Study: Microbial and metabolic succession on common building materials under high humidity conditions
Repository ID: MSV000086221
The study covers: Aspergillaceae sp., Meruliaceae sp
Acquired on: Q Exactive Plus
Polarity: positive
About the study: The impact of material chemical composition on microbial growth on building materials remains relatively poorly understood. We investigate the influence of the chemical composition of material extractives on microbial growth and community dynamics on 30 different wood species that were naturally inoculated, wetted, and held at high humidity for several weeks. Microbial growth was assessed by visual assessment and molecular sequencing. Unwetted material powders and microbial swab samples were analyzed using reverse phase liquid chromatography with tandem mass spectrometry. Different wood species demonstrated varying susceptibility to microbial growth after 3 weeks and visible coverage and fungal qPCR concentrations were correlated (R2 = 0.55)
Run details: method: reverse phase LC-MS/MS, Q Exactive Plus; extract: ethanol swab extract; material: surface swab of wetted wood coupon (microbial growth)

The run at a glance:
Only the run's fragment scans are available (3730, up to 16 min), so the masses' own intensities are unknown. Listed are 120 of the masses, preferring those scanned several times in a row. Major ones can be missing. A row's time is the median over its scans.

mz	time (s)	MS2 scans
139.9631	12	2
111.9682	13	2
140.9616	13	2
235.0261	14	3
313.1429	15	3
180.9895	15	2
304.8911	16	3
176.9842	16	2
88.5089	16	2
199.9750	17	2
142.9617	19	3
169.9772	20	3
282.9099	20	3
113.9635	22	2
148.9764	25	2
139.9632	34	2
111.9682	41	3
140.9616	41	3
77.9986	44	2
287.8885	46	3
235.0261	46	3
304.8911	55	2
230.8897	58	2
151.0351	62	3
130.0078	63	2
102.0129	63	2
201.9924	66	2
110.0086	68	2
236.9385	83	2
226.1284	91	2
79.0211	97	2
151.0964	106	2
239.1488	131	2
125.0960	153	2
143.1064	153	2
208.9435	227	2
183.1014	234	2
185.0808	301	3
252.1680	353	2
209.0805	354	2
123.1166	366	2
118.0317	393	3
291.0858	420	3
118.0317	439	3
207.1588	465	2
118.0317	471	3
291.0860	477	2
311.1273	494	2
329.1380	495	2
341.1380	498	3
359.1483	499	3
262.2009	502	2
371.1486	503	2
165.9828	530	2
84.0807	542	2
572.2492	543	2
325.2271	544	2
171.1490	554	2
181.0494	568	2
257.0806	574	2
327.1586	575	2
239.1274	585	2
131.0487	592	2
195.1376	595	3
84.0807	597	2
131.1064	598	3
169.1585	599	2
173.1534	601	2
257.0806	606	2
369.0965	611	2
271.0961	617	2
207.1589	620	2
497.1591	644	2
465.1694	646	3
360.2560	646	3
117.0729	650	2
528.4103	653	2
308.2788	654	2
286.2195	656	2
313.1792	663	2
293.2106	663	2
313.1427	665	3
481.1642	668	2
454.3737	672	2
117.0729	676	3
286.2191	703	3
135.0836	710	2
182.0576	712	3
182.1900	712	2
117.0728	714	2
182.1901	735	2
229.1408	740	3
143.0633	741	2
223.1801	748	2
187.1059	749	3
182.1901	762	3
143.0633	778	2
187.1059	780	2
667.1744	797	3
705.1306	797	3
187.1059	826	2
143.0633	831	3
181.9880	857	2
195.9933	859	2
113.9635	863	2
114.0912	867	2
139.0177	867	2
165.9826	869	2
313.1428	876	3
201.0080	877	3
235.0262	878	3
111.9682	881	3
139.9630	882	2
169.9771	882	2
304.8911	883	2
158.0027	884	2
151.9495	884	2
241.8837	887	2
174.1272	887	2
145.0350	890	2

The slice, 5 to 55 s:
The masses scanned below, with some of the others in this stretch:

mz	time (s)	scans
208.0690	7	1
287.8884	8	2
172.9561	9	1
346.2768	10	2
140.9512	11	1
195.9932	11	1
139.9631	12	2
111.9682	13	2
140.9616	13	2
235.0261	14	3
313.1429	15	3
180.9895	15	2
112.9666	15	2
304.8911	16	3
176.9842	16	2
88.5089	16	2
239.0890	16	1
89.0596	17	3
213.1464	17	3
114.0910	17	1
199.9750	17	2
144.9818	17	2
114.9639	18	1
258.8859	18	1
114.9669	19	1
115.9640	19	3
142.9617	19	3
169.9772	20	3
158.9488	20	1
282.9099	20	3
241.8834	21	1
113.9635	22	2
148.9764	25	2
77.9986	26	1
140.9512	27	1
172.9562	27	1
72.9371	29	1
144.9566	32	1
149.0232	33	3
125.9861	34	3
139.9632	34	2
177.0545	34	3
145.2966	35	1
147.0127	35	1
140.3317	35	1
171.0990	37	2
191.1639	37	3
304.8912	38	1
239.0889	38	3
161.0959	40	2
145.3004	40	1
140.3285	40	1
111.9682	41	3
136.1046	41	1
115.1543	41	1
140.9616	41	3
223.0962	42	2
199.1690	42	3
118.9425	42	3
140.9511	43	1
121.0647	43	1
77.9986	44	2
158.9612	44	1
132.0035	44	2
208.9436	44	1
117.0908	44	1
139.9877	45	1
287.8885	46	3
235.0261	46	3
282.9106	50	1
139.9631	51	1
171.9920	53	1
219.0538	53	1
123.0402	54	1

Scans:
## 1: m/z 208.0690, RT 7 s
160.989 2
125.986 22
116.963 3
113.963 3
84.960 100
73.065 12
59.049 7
By mass alone: 73.065 C4H9O+, 59.049 C3H7O+.

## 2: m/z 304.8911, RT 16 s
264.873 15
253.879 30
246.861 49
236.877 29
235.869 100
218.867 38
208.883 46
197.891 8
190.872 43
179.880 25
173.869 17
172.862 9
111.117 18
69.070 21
Reads as inorganic or metal-containing ion. Confidence 0.80.

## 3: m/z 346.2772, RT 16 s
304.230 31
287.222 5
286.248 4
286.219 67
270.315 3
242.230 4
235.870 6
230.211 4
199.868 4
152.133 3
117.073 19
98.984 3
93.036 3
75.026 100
Losses from the precursor: C3H6 to 304.230. Tentative formulas, best first: C19H40NO2S+ 0.21.

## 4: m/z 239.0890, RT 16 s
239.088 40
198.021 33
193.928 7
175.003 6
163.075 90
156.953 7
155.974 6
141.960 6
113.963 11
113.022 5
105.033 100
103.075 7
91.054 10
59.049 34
[M+Na]+ of C10H16O5; best candidate, uncertain: Lactone G (AA-DEG), O=C1CCCCC(=O)OCCOCCO1. Another ion of the same compound would help confirm this. Confidence 0.58.
Peak formulas, by exact mass: 59.049 C3H7O+ (C7H9NaO4 lost) | 91.054 C7H7+ | 103.075 C5H11O2+ (C5H5NaO3 lost) | 105.033 C7H5O+ | 113.022 C5H5O3+ (C5H11NaO2 lost) | 163.075 C10H11O2+ | 239.088 C10H16NaO5+ (precursor)

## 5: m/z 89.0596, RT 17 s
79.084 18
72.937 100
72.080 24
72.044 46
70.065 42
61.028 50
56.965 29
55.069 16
Losses from the precursor: C2H4 to 61.028. By mass alone: 61.028 C2H5O2+.

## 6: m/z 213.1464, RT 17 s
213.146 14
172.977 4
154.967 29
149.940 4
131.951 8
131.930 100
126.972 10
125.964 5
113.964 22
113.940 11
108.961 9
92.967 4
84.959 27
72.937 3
Ion formula probably C10H22NaO3+. Another ion of the same compound would help confirm this. Much of the strong signal is not assigned to this ion.

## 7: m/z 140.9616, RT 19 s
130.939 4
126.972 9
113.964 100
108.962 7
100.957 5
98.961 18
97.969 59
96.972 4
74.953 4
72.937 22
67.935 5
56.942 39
Reads as inorganic or metal-containing ion. Confidence 0.80.

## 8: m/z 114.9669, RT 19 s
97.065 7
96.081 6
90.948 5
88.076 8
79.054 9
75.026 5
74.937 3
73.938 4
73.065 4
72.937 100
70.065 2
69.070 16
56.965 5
Unknown.

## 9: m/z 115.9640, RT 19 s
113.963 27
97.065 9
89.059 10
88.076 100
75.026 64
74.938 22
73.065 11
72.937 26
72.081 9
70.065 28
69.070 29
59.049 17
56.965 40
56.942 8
Unknown.

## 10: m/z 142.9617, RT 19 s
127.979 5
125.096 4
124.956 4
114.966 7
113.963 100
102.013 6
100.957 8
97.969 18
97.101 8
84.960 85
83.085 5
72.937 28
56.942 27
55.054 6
Not annotated.

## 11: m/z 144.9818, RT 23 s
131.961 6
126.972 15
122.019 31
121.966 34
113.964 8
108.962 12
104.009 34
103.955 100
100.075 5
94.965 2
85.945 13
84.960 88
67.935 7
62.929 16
Losses from the precursor: H2O to 126.972, 2 H2O to 108.962, C2H4O2 to 84.960.

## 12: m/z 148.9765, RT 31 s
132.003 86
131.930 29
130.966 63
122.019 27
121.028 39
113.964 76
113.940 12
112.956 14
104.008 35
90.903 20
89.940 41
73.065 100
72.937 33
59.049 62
Losses from the precursor: H2O to 130.966, H2O + NH3 to 113.940, 2 H2O to 112.956.

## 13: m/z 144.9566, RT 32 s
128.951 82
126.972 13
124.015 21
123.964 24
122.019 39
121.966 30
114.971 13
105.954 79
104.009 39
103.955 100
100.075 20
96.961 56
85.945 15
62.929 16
Reads as inorganic or metal-containing ion. Confidence 0.80.

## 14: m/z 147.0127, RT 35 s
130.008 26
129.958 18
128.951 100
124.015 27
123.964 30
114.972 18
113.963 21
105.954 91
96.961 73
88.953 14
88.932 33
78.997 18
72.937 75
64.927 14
Reads as inorganic or metal-containing ion. Confidence 0.65.

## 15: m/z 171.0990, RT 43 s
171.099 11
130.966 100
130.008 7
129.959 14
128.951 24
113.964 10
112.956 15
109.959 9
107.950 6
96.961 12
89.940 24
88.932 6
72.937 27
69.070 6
Composition C7H16NaO3+; not identified further. Another ion of the same compound would help confirm this. Much of the strong signal is not assigned to this ion.

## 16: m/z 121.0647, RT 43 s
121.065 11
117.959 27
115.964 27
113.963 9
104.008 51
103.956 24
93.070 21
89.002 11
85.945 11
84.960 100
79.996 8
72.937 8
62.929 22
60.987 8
Composition C8H9O+; not identified further. May be an in-source fragment. Much of the strong signal is not assigned to this ion.

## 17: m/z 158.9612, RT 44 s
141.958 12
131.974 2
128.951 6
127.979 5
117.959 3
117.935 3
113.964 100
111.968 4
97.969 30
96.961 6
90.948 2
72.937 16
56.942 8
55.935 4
Reads as inorganic or metal-containing ion. Confidence 0.80.

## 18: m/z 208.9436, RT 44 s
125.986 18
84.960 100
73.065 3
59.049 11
Reads as inorganic or metal-containing ion. Confidence 0.80.

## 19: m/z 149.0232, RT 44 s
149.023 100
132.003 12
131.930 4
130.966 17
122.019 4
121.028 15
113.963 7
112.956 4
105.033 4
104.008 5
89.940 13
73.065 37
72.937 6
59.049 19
Ion formula probably C8H5O3+. May be an in-source fragment.

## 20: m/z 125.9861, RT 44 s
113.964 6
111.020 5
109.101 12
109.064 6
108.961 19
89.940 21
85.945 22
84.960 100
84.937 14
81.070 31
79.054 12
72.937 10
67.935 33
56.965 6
No annotation.

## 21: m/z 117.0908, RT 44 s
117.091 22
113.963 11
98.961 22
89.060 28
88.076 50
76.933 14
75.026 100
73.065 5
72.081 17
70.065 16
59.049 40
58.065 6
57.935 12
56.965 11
Losses from the precursor: C2H4 to 89.060. By mass alone: 89.060 C4H9O2+, 88.076 C4H10NO+, 73.065 C4H9O+, 72.081 C4H10N+, 70.065 C4H8N+, 59.049 C3H7O+, 58.065 C3H8N+. Often a marker: 89.060 (polyethylene glycol unit), 70.065 (proline immonium); isomers are possible.

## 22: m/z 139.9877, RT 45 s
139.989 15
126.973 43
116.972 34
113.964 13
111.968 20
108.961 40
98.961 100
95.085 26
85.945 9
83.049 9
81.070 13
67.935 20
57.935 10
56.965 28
Reads as inorganic or metal-containing ion. Confidence 0.80.

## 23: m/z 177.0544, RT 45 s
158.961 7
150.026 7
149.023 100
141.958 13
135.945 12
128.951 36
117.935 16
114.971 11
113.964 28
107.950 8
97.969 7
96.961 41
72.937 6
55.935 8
[M+H-H2O]+ of C10H10O4; best candidate, uncertain: Monoethyl phthalate, CCOC(=O)c1ccccc1C(=O)O. Much of the strong signal is not assigned to this ion.

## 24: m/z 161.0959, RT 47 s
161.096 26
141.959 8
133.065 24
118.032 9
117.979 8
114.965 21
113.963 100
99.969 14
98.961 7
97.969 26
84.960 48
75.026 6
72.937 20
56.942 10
Reads as inorganic or metal-containing ion. May be an in-source fragment. Confidence 0.80.

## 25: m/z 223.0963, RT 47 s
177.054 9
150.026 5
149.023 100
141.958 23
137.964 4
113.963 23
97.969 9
Likely Diethyl phthalate, CCOC(=O)c1ccccc1C(=O)OCC or a close isomer (C12H14O4, [M+H]+). Confidence 0.82.
Candidates for C12H14O4 [M+H]+, with the chance of each: Diethyl phthalate, CCOC(=O)c1ccccc1C(=O)OCC: 48% | not listed: 52%
Peak formulas, by exact mass: 149.023 C8H5O3+ (C4H10O lost) | 177.054 C10H9O3+ (C2H6O lost)

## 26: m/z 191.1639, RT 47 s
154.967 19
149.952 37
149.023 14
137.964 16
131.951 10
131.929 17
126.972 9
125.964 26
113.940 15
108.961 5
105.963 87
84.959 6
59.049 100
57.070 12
Ion C10H23O3+, likely [M+H]+ of C10H22O3; structure open. Much of the strong signal is not assigned to this ion.

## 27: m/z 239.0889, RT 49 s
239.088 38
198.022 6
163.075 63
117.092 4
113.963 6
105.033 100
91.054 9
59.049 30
[M+Na]+ of C10H16O5; best candidate, uncertain: Lactone G (AA-DEG), O=C1CCCCC(=O)OCCOCCO1. Another ion of the same compound would help confirm this. Confidence 0.58.
Peak formulas, by exact mass: 59.049 C3H7O+ (C7H9NaO4 lost) | 91.054 C7H7+ | 105.033 C7H5O+ | 163.075 C10H11O2+ | 239.088 C10H16NaO5+ (precursor)

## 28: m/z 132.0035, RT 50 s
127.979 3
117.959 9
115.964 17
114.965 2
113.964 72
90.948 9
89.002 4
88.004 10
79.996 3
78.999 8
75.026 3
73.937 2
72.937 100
Reads as inorganic or metal-containing ion. This scan alone may not settle the call. Confidence 0.78.

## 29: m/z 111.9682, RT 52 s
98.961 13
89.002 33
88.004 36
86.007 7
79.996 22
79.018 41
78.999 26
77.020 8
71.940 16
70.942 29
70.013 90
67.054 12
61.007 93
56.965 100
No confident match or formula.

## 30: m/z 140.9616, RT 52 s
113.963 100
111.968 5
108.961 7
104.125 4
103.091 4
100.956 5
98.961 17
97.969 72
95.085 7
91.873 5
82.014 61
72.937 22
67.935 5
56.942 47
Reads as inorganic or metal-containing ion. Confidence 0.80.

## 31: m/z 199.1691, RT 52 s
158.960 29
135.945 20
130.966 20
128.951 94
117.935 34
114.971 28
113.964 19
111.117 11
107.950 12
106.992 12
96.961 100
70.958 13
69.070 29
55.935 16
Ion formula probably C12H23O2+. Much of the strong signal is not assigned to this ion.

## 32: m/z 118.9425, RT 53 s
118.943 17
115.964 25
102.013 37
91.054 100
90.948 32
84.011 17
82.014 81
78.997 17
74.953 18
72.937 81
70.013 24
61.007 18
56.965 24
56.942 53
Probably not a sample metabolite as such: iron adduct ion, FeC2H2NNa+. This scan alone may not settle the call. Confidence 0.95.

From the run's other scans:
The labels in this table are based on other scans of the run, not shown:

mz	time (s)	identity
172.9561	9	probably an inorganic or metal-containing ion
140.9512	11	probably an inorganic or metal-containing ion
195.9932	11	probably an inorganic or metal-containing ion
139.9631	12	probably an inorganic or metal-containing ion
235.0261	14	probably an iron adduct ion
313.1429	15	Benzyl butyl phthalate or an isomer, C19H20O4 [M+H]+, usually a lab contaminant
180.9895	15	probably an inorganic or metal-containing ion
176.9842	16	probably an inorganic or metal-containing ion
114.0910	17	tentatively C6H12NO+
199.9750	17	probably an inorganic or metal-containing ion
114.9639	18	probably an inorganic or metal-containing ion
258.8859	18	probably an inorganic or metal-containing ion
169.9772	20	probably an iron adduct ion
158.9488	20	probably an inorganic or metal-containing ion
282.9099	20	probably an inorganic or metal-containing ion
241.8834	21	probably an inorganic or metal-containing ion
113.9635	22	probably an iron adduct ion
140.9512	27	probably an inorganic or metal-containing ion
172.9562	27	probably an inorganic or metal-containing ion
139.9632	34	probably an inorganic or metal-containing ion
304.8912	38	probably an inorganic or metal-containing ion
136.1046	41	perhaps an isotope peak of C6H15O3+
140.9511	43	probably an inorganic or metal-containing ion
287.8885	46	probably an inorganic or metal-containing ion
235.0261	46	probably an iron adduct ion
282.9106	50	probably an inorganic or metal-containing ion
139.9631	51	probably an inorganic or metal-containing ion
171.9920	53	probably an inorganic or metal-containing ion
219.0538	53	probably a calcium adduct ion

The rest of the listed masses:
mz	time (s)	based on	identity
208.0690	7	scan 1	no label
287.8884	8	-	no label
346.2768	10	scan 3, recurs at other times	no label (perhaps background, or a peak's tail)
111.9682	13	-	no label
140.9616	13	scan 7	probably an inorganic or metal-containing ion
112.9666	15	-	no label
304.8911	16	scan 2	probably an inorganic or metal-containing ion
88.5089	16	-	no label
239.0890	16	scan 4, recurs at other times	tentatively Lactone G (AA-DEG), C10H16O5 [M+Na]+, usually a lab contaminant (perhaps background, or a peak's tail)
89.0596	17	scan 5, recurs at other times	no label (perhaps background, or a peak's tail)
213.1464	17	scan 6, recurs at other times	tentatively C10H22NaO3+ (the spectrum may be mixed) (perhaps background, or a peak's tail)
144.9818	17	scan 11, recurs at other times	no label (perhaps background, or a peak's tail)
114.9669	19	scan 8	no label
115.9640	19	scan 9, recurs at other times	no label (perhaps background, or a peak's tail)
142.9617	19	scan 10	no label
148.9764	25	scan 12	no label
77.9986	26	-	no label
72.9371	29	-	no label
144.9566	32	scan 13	probably an inorganic or metal-containing ion
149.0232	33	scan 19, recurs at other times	tentatively C8H5O3+ (perhaps background, or a peak's tail)
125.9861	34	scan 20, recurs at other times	no label (perhaps background, or a peak's tail)
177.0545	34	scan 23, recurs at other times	tentatively Monoethyl phthalate, C10H10O4 [M+H-H2O]+ (the spectrum may be mixed), usually a lab contaminant (perhaps background, or a peak's tail)
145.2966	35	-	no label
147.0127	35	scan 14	probably an inorganic or metal-containing ion
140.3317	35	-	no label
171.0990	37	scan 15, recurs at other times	probably C7H16NaO3+ (the spectrum may be mixed) (perhaps background, or a peak's tail)
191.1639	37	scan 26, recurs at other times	probably C10H22O3 [M+H]+ (the spectrum may be mixed) (perhaps background, or a peak's tail)
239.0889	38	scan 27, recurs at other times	tentatively Lactone G (AA-DEG), C10H16O5 [M+Na]+, usually a lab contaminant (perhaps background, or a peak's tail)
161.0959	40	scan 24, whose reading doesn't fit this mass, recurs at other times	no label (perhaps background, or a peak's tail)
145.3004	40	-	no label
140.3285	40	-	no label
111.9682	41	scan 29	no label
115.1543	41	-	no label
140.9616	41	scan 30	probably an inorganic or metal-containing ion
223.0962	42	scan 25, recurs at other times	likely Diethyl phthalate or an isomer, C12H14O4 [M+H]+, usually a lab contaminant (perhaps background, or a peak's tail)
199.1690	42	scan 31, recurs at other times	tentatively C12H23O2+ (the spectrum may be mixed) (perhaps background, or a peak's tail)
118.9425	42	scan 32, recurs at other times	probably an iron adduct ion (perhaps background, or a peak's tail)
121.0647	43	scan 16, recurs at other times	probably C8H9O+ (the spectrum may be mixed) (perhaps background, or a peak's tail)
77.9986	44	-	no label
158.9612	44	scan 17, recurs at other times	probably an inorganic or metal-containing ion (perhaps background, or a peak's tail)
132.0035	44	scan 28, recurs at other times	probably an inorganic or metal-containing ion (perhaps background, or a peak's tail)
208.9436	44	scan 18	probably an inorganic or metal-containing ion
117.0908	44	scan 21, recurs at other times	no label (perhaps background, or a peak's tail)
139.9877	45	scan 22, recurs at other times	probably an inorganic or metal-containing ion (perhaps background, or a peak's tail)
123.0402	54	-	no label